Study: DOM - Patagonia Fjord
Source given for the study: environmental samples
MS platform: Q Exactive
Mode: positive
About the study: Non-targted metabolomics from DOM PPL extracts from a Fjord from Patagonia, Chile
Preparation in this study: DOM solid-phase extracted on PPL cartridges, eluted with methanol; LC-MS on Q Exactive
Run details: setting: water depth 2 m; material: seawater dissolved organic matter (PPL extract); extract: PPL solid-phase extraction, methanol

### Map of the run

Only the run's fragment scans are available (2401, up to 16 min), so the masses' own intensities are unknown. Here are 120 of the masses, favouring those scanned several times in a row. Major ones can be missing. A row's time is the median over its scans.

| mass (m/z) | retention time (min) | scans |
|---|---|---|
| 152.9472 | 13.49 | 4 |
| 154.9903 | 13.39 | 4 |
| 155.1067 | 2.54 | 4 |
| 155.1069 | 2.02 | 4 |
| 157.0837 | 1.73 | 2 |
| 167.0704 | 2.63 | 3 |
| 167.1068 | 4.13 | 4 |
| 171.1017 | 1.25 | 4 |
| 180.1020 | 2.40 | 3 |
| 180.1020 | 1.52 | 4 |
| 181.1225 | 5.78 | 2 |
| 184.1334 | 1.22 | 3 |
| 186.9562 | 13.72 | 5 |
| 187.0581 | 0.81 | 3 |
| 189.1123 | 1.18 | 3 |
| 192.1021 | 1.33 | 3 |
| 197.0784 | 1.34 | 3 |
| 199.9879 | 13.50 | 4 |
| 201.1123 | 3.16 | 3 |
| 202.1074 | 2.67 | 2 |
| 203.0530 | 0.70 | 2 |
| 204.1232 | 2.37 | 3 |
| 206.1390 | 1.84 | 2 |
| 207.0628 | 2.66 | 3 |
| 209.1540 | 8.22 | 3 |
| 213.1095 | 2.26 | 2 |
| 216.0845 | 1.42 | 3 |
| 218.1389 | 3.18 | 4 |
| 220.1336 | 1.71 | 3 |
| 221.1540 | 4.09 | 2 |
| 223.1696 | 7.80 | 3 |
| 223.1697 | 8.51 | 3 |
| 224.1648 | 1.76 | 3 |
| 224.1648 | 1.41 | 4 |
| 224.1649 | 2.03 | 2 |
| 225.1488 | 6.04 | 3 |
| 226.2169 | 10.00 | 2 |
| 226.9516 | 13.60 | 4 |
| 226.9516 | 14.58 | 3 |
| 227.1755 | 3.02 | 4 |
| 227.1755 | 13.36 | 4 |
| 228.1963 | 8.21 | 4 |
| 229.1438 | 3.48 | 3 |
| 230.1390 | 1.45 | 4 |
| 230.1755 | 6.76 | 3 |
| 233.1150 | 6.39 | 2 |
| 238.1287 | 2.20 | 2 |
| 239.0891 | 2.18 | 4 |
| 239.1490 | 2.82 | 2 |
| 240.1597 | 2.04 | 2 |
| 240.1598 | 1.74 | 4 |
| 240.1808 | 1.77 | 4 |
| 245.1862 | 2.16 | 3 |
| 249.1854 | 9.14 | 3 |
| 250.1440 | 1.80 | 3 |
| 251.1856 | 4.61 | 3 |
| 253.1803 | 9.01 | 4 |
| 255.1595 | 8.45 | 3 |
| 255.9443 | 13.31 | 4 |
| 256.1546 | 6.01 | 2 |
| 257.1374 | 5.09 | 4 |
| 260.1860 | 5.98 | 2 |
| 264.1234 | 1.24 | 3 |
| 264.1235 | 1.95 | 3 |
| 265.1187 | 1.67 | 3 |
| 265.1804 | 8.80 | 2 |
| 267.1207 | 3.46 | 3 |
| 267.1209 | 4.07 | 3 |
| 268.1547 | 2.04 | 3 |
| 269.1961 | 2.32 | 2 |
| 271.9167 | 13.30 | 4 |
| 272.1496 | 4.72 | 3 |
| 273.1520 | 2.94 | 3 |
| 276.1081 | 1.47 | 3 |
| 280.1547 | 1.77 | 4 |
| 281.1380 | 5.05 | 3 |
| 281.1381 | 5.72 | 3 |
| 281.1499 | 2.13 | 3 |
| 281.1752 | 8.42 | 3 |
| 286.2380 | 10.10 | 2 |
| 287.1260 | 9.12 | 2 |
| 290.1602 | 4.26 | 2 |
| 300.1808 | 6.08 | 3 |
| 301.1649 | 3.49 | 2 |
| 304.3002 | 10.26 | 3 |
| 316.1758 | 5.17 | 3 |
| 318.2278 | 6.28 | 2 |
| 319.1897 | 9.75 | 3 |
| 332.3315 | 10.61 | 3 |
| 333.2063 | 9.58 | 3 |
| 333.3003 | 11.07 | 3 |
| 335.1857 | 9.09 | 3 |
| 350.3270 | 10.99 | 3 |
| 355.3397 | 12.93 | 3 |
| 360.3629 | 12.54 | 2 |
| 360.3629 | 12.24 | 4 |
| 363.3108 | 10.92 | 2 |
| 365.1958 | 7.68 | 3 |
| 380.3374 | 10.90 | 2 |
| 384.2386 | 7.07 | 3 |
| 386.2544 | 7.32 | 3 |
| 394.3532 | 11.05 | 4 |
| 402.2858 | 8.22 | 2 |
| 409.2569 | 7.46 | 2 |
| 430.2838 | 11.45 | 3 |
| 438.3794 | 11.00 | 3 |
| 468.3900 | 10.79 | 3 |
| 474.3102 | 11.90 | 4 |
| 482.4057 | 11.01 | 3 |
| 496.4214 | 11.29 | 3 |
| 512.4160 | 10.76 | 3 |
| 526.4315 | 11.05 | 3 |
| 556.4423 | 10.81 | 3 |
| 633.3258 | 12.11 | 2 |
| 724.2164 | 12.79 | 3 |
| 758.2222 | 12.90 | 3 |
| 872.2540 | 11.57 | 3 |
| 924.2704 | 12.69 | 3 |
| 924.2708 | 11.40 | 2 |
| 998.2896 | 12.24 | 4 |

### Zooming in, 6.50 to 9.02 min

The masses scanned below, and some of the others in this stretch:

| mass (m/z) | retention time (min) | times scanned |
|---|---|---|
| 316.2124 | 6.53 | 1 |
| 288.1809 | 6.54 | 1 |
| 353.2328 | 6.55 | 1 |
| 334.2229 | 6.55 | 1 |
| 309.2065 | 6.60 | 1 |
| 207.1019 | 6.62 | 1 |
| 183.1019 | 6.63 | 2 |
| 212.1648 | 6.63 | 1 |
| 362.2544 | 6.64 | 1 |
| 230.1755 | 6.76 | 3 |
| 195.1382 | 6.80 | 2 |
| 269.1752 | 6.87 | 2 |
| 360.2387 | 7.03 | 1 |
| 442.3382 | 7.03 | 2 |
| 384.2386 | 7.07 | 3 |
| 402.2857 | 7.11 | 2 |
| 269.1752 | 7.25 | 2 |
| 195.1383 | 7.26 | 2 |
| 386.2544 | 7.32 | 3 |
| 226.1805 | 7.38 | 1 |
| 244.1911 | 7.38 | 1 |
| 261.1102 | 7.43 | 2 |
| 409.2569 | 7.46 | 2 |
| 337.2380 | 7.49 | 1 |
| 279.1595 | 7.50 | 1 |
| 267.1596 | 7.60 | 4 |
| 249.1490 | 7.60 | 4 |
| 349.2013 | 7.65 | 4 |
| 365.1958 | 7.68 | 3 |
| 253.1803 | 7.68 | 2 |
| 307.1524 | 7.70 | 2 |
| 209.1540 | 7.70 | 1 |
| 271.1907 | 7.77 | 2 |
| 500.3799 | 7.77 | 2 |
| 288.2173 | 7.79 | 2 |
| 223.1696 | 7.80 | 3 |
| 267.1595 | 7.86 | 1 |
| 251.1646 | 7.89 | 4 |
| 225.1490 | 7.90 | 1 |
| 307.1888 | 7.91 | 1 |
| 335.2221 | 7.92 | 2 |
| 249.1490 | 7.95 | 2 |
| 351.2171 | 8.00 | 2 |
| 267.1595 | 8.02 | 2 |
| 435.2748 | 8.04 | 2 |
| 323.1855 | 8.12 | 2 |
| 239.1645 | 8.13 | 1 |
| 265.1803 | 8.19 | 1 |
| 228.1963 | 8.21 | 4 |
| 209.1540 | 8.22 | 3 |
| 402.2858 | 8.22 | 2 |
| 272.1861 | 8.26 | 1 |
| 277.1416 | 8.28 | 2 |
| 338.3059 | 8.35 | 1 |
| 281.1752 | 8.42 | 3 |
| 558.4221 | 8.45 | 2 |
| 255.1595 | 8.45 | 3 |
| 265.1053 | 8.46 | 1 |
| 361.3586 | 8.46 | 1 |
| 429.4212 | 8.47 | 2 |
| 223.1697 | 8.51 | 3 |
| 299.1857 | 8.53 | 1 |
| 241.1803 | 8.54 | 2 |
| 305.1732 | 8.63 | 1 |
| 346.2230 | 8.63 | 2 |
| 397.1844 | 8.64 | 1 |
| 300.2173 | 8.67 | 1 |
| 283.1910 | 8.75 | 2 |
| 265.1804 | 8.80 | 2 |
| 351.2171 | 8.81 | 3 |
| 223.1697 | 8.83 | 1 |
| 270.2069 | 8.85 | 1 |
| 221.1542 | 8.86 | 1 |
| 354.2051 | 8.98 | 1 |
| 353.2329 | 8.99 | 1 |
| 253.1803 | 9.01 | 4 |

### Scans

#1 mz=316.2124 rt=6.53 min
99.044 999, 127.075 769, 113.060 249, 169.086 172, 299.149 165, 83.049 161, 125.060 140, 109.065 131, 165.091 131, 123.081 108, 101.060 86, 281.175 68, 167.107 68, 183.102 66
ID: Ion C16H30NO5+, likely [M+NH4]+ of C16H26O5; structure open. (p = 0.91).
Peak formulas, by exact mass: m/z 281.175 C16H25O4+ loss of H2O + NH3; m/z 183.102 C10H15O3+; m/z 169.086 C9H13O3+; m/z 167.107 C10H15O2+; m/z 165.091 C10H13O2+; m/z 127.075 C7H11O2+; m/z 125.060 C7H9O2+; m/z 113.060 C6H9O2+; m/z 109.065 C7H9O+; m/z 101.060 C5H9O2+; m/z 99.044 C5H7O2+; m/z 83.049 C5H7O+

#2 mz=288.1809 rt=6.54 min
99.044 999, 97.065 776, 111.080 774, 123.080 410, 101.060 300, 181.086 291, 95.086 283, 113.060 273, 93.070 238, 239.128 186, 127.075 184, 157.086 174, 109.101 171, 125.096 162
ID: The ion is C14H26NO5+. (p = 0.96).
Peak formulas, by exact mass: m/z 239.128 C13H19O4+; m/z 157.086 C8H13O3+; m/z 127.075 C7H11O2+; m/z 125.096 C8H13O+; m/z 113.060 C6H9O2+; m/z 111.080 C7H11O+; m/z 109.101 C8H13+; m/z 101.060 C5H9O2+; m/z 99.044 C5H7O2+; m/z 97.065 C6H9O+; m/z 95.086 C7H11+; m/z 93.070 C7H9+

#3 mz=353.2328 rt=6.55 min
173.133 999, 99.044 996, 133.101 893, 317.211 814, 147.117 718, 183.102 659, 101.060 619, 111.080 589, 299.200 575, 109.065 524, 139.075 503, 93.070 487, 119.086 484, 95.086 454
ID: Ion C20H33O5+, likely [M+H]+ of C20H32O5; structure open. (p = 0.70).
Peak formulas, by exact mass: m/z 317.211 C20H29O3+ loss of 2 H2O; m/z 299.200 C20H27O2+ loss of 3 H2O; m/z 183.102 C10H15O3+; m/z 173.133 C13H17+; m/z 147.117 C11H15+; m/z 139.075 C8H11O2+; m/z 119.086 C9H11+; m/z 111.080 C7H11O+; m/z 109.065 C7H9O+; m/z 101.060 C5H9O2+; m/z 99.044 C5H7O2+; m/z 95.086 C7H11+; m/z 93.070 C7H9+

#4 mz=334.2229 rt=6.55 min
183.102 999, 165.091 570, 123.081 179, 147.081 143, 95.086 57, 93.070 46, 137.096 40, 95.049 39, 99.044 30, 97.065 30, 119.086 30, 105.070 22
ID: The ion is C16H32NO6+. (p = 0.98).
Peak formulas, by exact mass: m/z 183.102 C10H15O3+; m/z 165.091 C10H13O2+; m/z 147.081 C10H11O+; m/z 137.096 C9H13O+; m/z 95.086 C7H11+; m/z 93.070 C7H9+

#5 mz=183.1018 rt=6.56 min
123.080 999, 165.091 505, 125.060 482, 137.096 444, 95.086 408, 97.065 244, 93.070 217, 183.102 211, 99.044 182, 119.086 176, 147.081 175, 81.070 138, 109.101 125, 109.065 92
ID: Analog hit: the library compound | COc1ccc(OC)c(CCN)c1 | [M+H]+ | delta +0.9840 | +O -HN. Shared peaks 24, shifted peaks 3. Formula C10H14O3, [M+H]+. The scaffold is a hypothesis.
Peak formulas, by exact mass: m/z 183.102 precursor; m/z 165.091 C10H13O2+ loss of H2O; m/z 147.081 C10H11O+ loss of 2 H2O; m/z 137.096 C9H13O+ loss of CH2O2; m/z 125.060 C7H9O2+ loss of C3H6O; m/z 119.086 C9H11+ loss of CH2O2 + H2O; m/z 109.101 C8H13+ loss of C2H2O3; m/z 109.065 C7H9O+ loss of C3H6O2; m/z 97.065 C6H9O+ loss of C4H6O2; m/z 95.086 C7H11+ loss of C3H4O3; m/z 93.070 C7H9+ loss of C3H6O3; m/z 81.070 C6H9+

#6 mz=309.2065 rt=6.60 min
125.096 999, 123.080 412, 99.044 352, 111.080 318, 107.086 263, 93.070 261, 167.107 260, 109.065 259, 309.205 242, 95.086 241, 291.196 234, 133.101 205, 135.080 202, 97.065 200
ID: The ion is C18H29O4+. (p = 0.98).
Peak formulas, by exact mass: m/z 309.205 precursor; m/z 291.196 C18H27O3+ loss of H2O; m/z 167.107 C10H15O2+; m/z 125.096 C8H13O+; m/z 111.080 C7H11O+; m/z 109.065 C7H9O+; m/z 107.086 C8H11+; m/z 99.044 C5H7O2+; m/z 97.065 C6H9O+; m/z 95.086 C7H11+; m/z 93.070 C7H9+

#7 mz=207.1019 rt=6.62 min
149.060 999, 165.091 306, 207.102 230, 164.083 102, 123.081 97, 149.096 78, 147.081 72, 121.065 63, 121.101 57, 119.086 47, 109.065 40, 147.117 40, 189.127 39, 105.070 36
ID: The ion is C12H15O3+. (p = 1.00).
Peak formulas, by exact mass: m/z 207.102 precursor; m/z 165.091 C10H13O2+ loss of C2H2O; m/z 164.083 C10H12O2+•; m/z 149.060 C9H9O2+ loss of C3H6O; m/z 147.081 C10H11O+ loss of C2H4O2; m/z 121.065 C8H9O+ loss of C4H6O2; m/z 119.086 C9H11+ loss of C3H4O3; m/z 109.065 C7H9O+ loss of C5H6O2

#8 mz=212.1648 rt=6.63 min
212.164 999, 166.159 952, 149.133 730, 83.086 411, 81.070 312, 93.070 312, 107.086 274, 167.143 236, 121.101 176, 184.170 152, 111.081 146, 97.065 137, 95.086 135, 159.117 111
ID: The ion is C12H22NO2+. (p = 1.00).
Peak formulas, by exact mass: m/z 212.164 precursor; m/z 184.170 C11H22NO+ loss of CO; m/z 167.143 C11H19O+ loss of CH3NO; m/z 166.159 C11H20N+ loss of CH2O2; m/z 159.117 C12H15+ loss of 2 H2O + NH3; m/z 149.133 C11H17+ loss of CH5NO2; m/z 111.081 C7H11O+; m/z 107.086 C8H11+; m/z 97.065 C6H9O+; m/z 95.086 C7H11+; m/z 93.070 C7H9+; m/z 83.086 C6H11+; m/z 81.070 C6H9+

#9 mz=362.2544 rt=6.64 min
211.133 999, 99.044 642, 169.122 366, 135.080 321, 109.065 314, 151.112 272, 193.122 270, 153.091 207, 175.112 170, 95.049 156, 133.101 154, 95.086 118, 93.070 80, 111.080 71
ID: Tentative composition C18H36NO6+. This spectrum alone may not be enough to confirm it. (p = 0.58).
Peak formulas, by exact mass: m/z 193.122 C12H17O2+; m/z 175.112 C12H15O+; m/z 169.122 C10H17O2+; m/z 153.091 C9H13O2+; m/z 151.112 C10H15O+; m/z 111.080 C7H11O+; m/z 109.065 C7H9O+; m/z 99.044 C5H7O2+; m/z 95.086 C7H11+; m/z 95.049 C6H7O+; m/z 93.070 C7H9+

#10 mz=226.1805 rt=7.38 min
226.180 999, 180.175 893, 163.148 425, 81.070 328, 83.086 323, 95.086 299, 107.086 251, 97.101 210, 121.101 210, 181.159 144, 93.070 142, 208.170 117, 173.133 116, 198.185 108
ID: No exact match. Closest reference: Brassylic acid, O=C(O)CCCCCCCCCCCC(=O)O ([M+H-H2O]+ 227.1642), shifted by -0.9840 (+HN -O). (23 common, 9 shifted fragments) That gives C13H24NO2+. Likely change: O replaced by NH (such as acid to amide). The formula is firmer than the structure.
Peak formulas, by exact mass: m/z 226.180 precursor; m/z 208.170 C13H22NO+ loss of H2O; m/z 181.159 C12H21O+ loss of CH3NO; m/z 180.175 C12H22N+ loss of CH2O2; m/z 173.133 C13H17+ loss of 2 H2O + NH3; m/z 163.148 C12H19+ loss of CH5NO2; m/z 107.086 C8H11+; m/z 97.101 C7H13+; m/z 95.086 C7H11+; m/z 93.070 C7H9+; m/z 83.086 C6H11+; m/z 81.070 C6H9+

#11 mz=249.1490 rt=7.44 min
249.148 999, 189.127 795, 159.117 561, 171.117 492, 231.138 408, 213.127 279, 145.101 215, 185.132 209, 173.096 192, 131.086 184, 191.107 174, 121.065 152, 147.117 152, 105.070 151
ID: The ion is C15H21O3+. (p = 1.00).
Peak formulas, by exact mass: m/z 249.148 precursor; m/z 231.138 C15H19O2+ loss of H2O; m/z 213.127 C15H17O+ loss of 2 H2O; m/z 191.107 C12H15O2+ loss of C3H6O; m/z 189.127 C13H17O+ loss of C2H4O2; m/z 185.132 C14H17+ loss of CH2O2 + H2O; m/z 173.096 C12H13O+ loss of C3H8O2; m/z 171.117 C13H15+ loss of C2H6O3; m/z 159.117 C12H15+ loss of C3H6O3; m/z 147.117 C11H15+; m/z 145.101 C11H13+; m/z 131.086 C10H11+; m/z 121.065 C8H9O+; m/z 105.070 C8H9+

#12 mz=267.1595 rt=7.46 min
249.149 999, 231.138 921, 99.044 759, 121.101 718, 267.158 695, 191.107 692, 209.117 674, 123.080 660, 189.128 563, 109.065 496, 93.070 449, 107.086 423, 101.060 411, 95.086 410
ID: The ion is C15H23O4+. (p = 1.00).
Peak formulas, by exact mass: m/z 267.158 precursor; m/z 249.149 C15H21O3+ loss of H2O; m/z 231.138 C15H19O2+ loss of 2 H2O; m/z 209.117 C12H17O3+ loss of C3H6O; m/z 191.107 C12H15O2+ loss of C3H8O2; m/z 189.128 C13H17O+ loss of C2H6O3; m/z 109.065 C7H9O+; m/z 107.086 C8H11+; m/z 101.060 C5H9O2+; m/z 99.044 C5H7O2+; m/z 95.086 C7H11+; m/z 93.070 C7H9+

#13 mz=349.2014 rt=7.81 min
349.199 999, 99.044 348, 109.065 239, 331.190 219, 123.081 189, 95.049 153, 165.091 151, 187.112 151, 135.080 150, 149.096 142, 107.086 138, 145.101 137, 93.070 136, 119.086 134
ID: The ion is C20H29O5+. (p = 0.99).
Peak formulas, by exact mass: m/z 349.199 precursor; m/z 331.190 C20H27O4+ loss of H2O; m/z 187.112 C13H15O+; m/z 165.091 C10H13O2+; m/z 145.101 C11H13+; m/z 119.086 C9H11+; m/z 109.065 C7H9O+; m/z 107.086 C8H11+; m/z 99.044 C5H7O2+; m/z 95.049 C6H7O+; m/z 93.070 C7H9+

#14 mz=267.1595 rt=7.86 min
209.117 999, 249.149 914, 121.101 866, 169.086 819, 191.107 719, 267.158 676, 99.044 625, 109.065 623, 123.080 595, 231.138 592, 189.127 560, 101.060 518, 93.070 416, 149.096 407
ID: The ion is C15H23O4+. (p = 1.00).
Peak formulas, by exact mass: m/z 267.158 precursor; m/z 249.149 C15H21O3+ loss of H2O; m/z 231.138 C15H19O2+ loss of 2 H2O; m/z 209.117 C12H17O3+ loss of C3H6O; m/z 191.107 C12H15O2+ loss of C3H8O2; m/z 189.127 C13H17O+ loss of C2H6O3; m/z 169.086 C9H13O3+ loss of C6H10O; m/z 109.065 C7H9O+; m/z 101.060 C5H9O2+; m/z 99.044 C5H7O2+; m/z 93.070 C7H9+

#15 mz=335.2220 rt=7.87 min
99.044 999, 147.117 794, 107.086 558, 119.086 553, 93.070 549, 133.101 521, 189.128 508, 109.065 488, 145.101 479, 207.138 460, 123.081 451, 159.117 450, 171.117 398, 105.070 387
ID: The ion is C20H31O4+. (p = 1.00).
Peak formulas, by exact mass: m/z 207.138 C13H19O2+; m/z 189.128 C13H17O+; m/z 171.117 C13H15+; m/z 159.117 C12H15+; m/z 147.117 C11H15+; m/z 145.101 C11H13+; m/z 119.086 C9H11+; m/z 109.065 C7H9O+; m/z 107.086 C8H11+; m/z 105.070 C8H9+; m/z 99.044 C5H7O2+; m/z 93.070 C7H9+

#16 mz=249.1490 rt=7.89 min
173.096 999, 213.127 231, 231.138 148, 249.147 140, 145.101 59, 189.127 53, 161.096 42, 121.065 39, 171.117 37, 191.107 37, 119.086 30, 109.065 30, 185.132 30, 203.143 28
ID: The ion is C15H21O3+. (p = 1.00).
Peak formulas, by exact mass: m/z 249.147 precursor; m/z 231.138 C15H19O2+ loss of H2O; m/z 213.127 C15H17O+ loss of 2 H2O; m/z 189.127 C13H17O+ loss of C2H4O2; m/z 173.096 C12H13O+ loss of C3H8O2; m/z 161.096 C11H13O+ loss of C4H8O2; m/z 145.101 C11H13+

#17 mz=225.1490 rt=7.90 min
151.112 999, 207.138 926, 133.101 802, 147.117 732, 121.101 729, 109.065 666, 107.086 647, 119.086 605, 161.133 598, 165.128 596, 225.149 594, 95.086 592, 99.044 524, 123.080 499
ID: Ion C13H21O3+, likely [M+H]+ of C13H20O3; structure open. (p = 0.89).
Peak formulas, by exact mass: m/z 225.149 precursor; m/z 207.138 C13H19O2+ loss of H2O; m/z 165.128 C11H17O+ loss of C2H4O2; m/z 161.133 C12H17+ loss of CH2O2 + H2O; m/z 151.112 C10H15O+ loss of C3H6O2; m/z 147.117 C11H15+ loss of C2H6O3; m/z 119.086 C9H11+; m/z 109.065 C7H9O+; m/z 107.086 C8H11+; m/z 99.044 C5H7O2+; m/z 95.086 C7H11+
Chance of each structure for C13H20O3 [M+H]+: Methyl jasmonate, CCC=CCC1C(=O)CCC1CC(=O)OC 22%; other 78%

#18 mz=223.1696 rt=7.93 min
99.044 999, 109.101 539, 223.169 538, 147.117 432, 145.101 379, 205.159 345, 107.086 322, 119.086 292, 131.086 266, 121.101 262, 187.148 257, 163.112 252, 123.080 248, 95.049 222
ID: Ion C14H23O2+, likely [M+H]+ of C14H22O2; structure open. (p = 0.80).
Peak formulas, by exact mass: m/z 223.169 precursor; m/z 205.159 C14H21O+ loss of H2O; m/z 187.148 C14H19+ loss of 2 H2O; m/z 163.112 C11H15O+ loss of C3H8O; m/z 147.117 C11H15+ loss of C3H8O2; m/z 145.101 C11H13+; m/z 119.086 C9H11+; m/z 109.101 C8H13+; m/z 107.086 C8H11+; m/z 99.044 C5H7O2+; m/z 95.049 C6H7O+

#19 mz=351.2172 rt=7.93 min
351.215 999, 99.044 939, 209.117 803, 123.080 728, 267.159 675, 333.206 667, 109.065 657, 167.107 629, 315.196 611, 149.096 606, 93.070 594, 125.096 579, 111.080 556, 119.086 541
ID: The ion is C20H31O5+. (p = 1.00).
Peak formulas, by exact mass: m/z 351.215 precursor; m/z 333.206 C20H29O4+ loss of H2O; m/z 315.196 C20H27O3+ loss of 2 H2O; m/z 267.159 C15H23O4+ loss of C5H8O; m/z 209.117 C12H17O3+; m/z 167.107 C10H15O2+; m/z 125.096 C8H13O+; m/z 119.086 C9H11+; m/z 111.080 C7H11O+; m/z 109.065 C7H9O+; m/z 99.044 C5H7O2+; m/z 93.070 C7H9+

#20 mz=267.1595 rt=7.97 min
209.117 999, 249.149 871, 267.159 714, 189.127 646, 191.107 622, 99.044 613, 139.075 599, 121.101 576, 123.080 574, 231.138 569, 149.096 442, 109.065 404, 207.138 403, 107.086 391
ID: The ion is C15H23O4+. (p = 1.00).
Peak formulas, by exact mass: m/z 267.159 precursor; m/z 249.149 C15H21O3+ loss of H2O; m/z 231.138 C15H19O2+ loss of 2 H2O; m/z 209.117 C12H17O3+ loss of C3H6O; m/z 207.138 C13H19O2+ loss of C2H4O2; m/z 191.107 C12H15O2+ loss of C3H8O2; m/z 189.127 C13H17O+ loss of C2H6O3; m/z 139.075 C8H11O2+; m/z 109.065 C7H9O+; m/z 107.086 C8H11+; m/z 99.044 C5H7O2+

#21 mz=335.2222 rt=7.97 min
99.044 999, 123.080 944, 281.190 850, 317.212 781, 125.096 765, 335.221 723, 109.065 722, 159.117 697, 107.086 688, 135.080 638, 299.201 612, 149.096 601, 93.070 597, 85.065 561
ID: The ion is C20H31O4+. (p = 1.00).
Peak formulas, by exact mass: m/z 335.221 precursor; m/z 317.212 C20H29O3+ loss of H2O; m/z 299.201 C20H27O2+ loss of 2 H2O; m/z 281.190 C20H25O+ loss of 3 H2O; m/z 159.117 C12H15+; m/z 125.096 C8H13O+; m/z 109.065 C7H9O+; m/z 107.086 C8H11+; m/z 99.044 C5H7O2+; m/z 93.070 C7H9+; m/z 85.065 C5H9O+

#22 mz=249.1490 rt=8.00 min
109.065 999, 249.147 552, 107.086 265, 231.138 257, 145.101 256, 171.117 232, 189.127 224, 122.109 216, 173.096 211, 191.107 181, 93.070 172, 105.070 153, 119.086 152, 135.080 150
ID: The ion is C15H21O3+. (p = 1.00).
Peak formulas, by exact mass: m/z 249.147 precursor; m/z 231.138 C15H19O2+ loss of H2O; m/z 191.107 C12H15O2+ loss of C3H6O; m/z 189.127 C13H17O+ loss of C2H4O2; m/z 173.096 C12H13O+ loss of C3H8O2; m/z 171.117 C13H15+ loss of C2H6O3; m/z 145.101 C11H13+; m/z 119.086 C9H11+; m/z 109.065 C7H9O+; m/z 107.086 C8H11+; m/z 105.070 C8H9+; m/z 93.070 C7H9+

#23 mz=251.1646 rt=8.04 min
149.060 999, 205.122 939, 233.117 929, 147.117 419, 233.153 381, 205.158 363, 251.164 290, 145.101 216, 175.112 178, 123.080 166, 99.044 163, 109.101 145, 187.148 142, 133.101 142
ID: Ion C15H23O3+, likely [M+H]+ of C15H22O3; structure open. (p = 0.94).
Peak formulas, by exact mass: m/z 251.164 precursor; m/z 233.153 C15H21O2+ loss of H2O; m/z 205.158 C14H21O+ loss of CH2O2; m/z 205.122 C13H17O2+ loss of C2H6O; m/z 187.148 C14H19+ loss of CH2O2 + H2O; m/z 175.112 C12H15O+ loss of C3H8O2; m/z 149.060 C9H9O2+; m/z 147.117 C11H15+; m/z 145.101 C11H13+; m/z 109.101 C8H13+; m/z 99.044 C5H7O2+

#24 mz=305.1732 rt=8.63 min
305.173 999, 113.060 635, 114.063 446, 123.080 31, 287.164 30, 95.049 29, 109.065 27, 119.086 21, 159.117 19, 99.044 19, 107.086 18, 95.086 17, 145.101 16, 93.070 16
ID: Tentative composition C16H26NaO4+. Another ion of the same compound would help confirm this. (p = 0.87).
Peak formulas, by exact mass: m/z 305.173 precursor; m/z 113.060 C6H9O2+; m/z 109.065 C7H9O+; m/z 95.049 C6H7O+

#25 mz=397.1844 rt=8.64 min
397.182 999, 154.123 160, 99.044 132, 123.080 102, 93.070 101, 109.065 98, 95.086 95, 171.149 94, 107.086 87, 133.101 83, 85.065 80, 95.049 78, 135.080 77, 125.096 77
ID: Tentative composition C18H30NaO8+. This spectrum alone may not be enough to confirm it. (p = 0.56).
Peak formulas, by exact mass: m/z 397.182 precursor; m/z 125.096 C8H13O+; m/z 109.065 C7H9O+; m/z 107.086 C8H11+; m/z 99.044 C5H7O2+; m/z 95.086 C7H11+; m/z 95.049 C6H7O+; m/z 93.070 C7H9+; m/z 85.065 C5H9O+

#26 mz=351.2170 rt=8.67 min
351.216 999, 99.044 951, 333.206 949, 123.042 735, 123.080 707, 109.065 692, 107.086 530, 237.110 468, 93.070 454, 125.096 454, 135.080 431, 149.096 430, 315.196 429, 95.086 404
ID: Ion C20H31O5+, likely [M+H]+ of C20H30O5; structure open. (p = 0.76).
Peak formulas, by exact mass: m/z 351.216 precursor; m/z 333.206 C20H29O4+ loss of H2O; m/z 315.196 C20H27O3+ loss of 2 H2O; m/z 125.096 C8H13O+; m/z 109.065 C7H9O+; m/z 107.086 C8H11+; m/z 99.044 C5H7O2+; m/z 95.086 C7H11+; m/z 93.070 C7H9+

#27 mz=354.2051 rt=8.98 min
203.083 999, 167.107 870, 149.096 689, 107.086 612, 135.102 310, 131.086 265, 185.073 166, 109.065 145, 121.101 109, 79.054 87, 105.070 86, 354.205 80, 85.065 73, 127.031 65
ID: By mass alone: 167.107 C10H15O2+, 135.102 C6H15O3+, 131.086 C10H11+, 109.065 C7H9O+, 107.086 C8H11+, 105.070 C8H9+, 85.065 C5H9O+, 79.054 C6H7+.

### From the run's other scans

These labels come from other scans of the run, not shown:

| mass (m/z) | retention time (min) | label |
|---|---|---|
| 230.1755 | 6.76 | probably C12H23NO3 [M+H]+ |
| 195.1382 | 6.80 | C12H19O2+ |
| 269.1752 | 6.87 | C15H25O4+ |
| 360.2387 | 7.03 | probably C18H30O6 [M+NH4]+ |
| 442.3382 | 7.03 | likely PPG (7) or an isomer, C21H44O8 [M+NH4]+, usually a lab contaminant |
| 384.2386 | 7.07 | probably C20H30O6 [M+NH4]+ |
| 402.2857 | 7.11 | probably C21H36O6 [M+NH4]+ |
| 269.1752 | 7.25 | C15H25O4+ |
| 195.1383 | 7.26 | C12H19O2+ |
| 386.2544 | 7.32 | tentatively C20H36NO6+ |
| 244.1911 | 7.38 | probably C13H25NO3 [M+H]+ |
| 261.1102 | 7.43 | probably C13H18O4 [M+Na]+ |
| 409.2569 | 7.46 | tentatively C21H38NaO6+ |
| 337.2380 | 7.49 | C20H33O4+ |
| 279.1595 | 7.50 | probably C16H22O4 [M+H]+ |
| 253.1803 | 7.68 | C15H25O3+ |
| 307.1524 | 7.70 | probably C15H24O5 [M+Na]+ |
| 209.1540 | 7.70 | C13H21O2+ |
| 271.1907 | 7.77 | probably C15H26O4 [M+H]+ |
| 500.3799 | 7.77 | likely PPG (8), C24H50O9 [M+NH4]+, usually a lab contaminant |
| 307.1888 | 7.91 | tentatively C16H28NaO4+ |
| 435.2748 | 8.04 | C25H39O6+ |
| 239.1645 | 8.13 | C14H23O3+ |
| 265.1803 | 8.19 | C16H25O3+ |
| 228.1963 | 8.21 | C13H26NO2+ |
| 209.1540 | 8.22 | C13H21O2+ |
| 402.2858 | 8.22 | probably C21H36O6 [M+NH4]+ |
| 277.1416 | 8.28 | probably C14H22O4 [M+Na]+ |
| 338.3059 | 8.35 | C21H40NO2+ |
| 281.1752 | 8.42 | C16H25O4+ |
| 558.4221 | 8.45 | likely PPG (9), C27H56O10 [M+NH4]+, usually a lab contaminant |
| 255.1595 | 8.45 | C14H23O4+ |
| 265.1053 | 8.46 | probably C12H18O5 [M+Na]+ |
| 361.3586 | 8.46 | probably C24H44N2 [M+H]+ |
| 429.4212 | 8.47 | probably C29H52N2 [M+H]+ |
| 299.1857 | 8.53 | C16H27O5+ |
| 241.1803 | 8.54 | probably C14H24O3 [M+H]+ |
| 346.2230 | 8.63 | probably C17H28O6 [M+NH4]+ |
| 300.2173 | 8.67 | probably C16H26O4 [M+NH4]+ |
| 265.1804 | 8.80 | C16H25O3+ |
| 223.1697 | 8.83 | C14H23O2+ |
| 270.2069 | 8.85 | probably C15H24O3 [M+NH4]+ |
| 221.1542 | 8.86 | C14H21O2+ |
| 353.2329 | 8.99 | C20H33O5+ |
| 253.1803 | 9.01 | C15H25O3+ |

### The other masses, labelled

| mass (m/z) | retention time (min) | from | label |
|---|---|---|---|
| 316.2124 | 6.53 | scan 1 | probably C16H26O5 [M+NH4]+ |
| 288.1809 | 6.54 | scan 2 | C14H26NO5+ |
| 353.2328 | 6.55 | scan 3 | probably C20H32O5 [M+H]+ |
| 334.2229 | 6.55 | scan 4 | C16H32NO6+ |
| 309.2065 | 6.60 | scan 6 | C18H29O4+ |
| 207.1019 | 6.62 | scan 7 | C12H15O3+ |
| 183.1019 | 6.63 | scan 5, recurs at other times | probably C10H14O3 [M+H]+ (perhaps background, or a peak's tail) |
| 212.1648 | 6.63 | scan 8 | C12H22NO2+ |
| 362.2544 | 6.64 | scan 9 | tentatively C18H36NO6+ |
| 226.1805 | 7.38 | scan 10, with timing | probably [M+H-H2O]+ of the molecule that gives 244.1911 (C13H25NO3) |
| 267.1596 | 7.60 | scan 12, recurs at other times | C15H23O4+ (perhaps background, or a peak's tail) |
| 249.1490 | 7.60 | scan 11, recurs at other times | C15H21O3+ (perhaps background, or a peak's tail) |
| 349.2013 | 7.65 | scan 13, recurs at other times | C20H29O5+ (perhaps background, or a peak's tail) |
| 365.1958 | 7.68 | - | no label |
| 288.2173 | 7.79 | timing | probably [M+NH4]+ of the molecule that gives 271.1907 (C15H26O4) |
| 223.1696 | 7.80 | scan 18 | probably C14H22O2 [M+H]+ |
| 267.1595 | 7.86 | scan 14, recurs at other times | C15H23O4+ (perhaps background, or a peak's tail) |
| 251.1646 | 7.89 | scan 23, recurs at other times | probably C15H22O3 [M+H]+ (perhaps background, or a peak's tail) |
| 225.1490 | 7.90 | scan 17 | probably C13H20O3 [M+H]+ |
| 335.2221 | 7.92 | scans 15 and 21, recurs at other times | C20H31O4+ (perhaps background, or a peak's tail) |
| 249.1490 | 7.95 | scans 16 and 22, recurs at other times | C15H21O3+ (perhaps background, or a peak's tail) |
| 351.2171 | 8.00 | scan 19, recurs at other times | C20H31O5+ (perhaps background, or a peak's tail) |
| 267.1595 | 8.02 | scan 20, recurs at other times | C15H23O4+ (perhaps background, or a peak's tail) |
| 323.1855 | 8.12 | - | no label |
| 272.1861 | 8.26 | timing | probably [M+NH4]+ of the molecule that gives 277.1416 (C14H22O4) |
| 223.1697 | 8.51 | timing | probably [M+H-H2O]+ of the molecule that gives 241.1803 (C14H24O3) |
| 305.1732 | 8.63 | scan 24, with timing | probably [M+Na]+ of the molecule that gives 300.2173 (C16H26O4) |
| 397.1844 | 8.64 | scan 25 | tentatively C18H30NaO8+ |
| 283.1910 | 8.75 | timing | probably [M+H]+ of the molecule that gives 300.2173 (C16H26O4) |
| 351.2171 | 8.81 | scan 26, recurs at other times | probably C20H30O5 [M+H]+ (perhaps background, or a peak's tail) |
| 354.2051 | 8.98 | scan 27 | no label |

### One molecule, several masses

- At 7.38 min, 2 masses probably come from one molecule, C13H25NO3: 244.1911 [M+H]+ and 226.1805 [M+H-H2O]+.
- At 7.77 min, 2 masses probably come from one molecule, C15H26O4: 271.1907 [M+H]+ and 288.2173 [M+NH4]+.
- At 8.28 min, 2 masses probably come from one molecule, C14H22O4: 277.1416 [M+Na]+ and 272.1861 [M+NH4]+.
- At 8.54 min, 2 masses probably come from one molecule, C14H24O3: 241.1803 [M+H]+ and 223.1697 [M+H-H2O]+.
- At 8.67 min, 3 masses probably come from one molecule, C16H26O4: 300.2173 [M+NH4]+, 283.1910 [M+H]+ and 305.1732 [M+Na]+.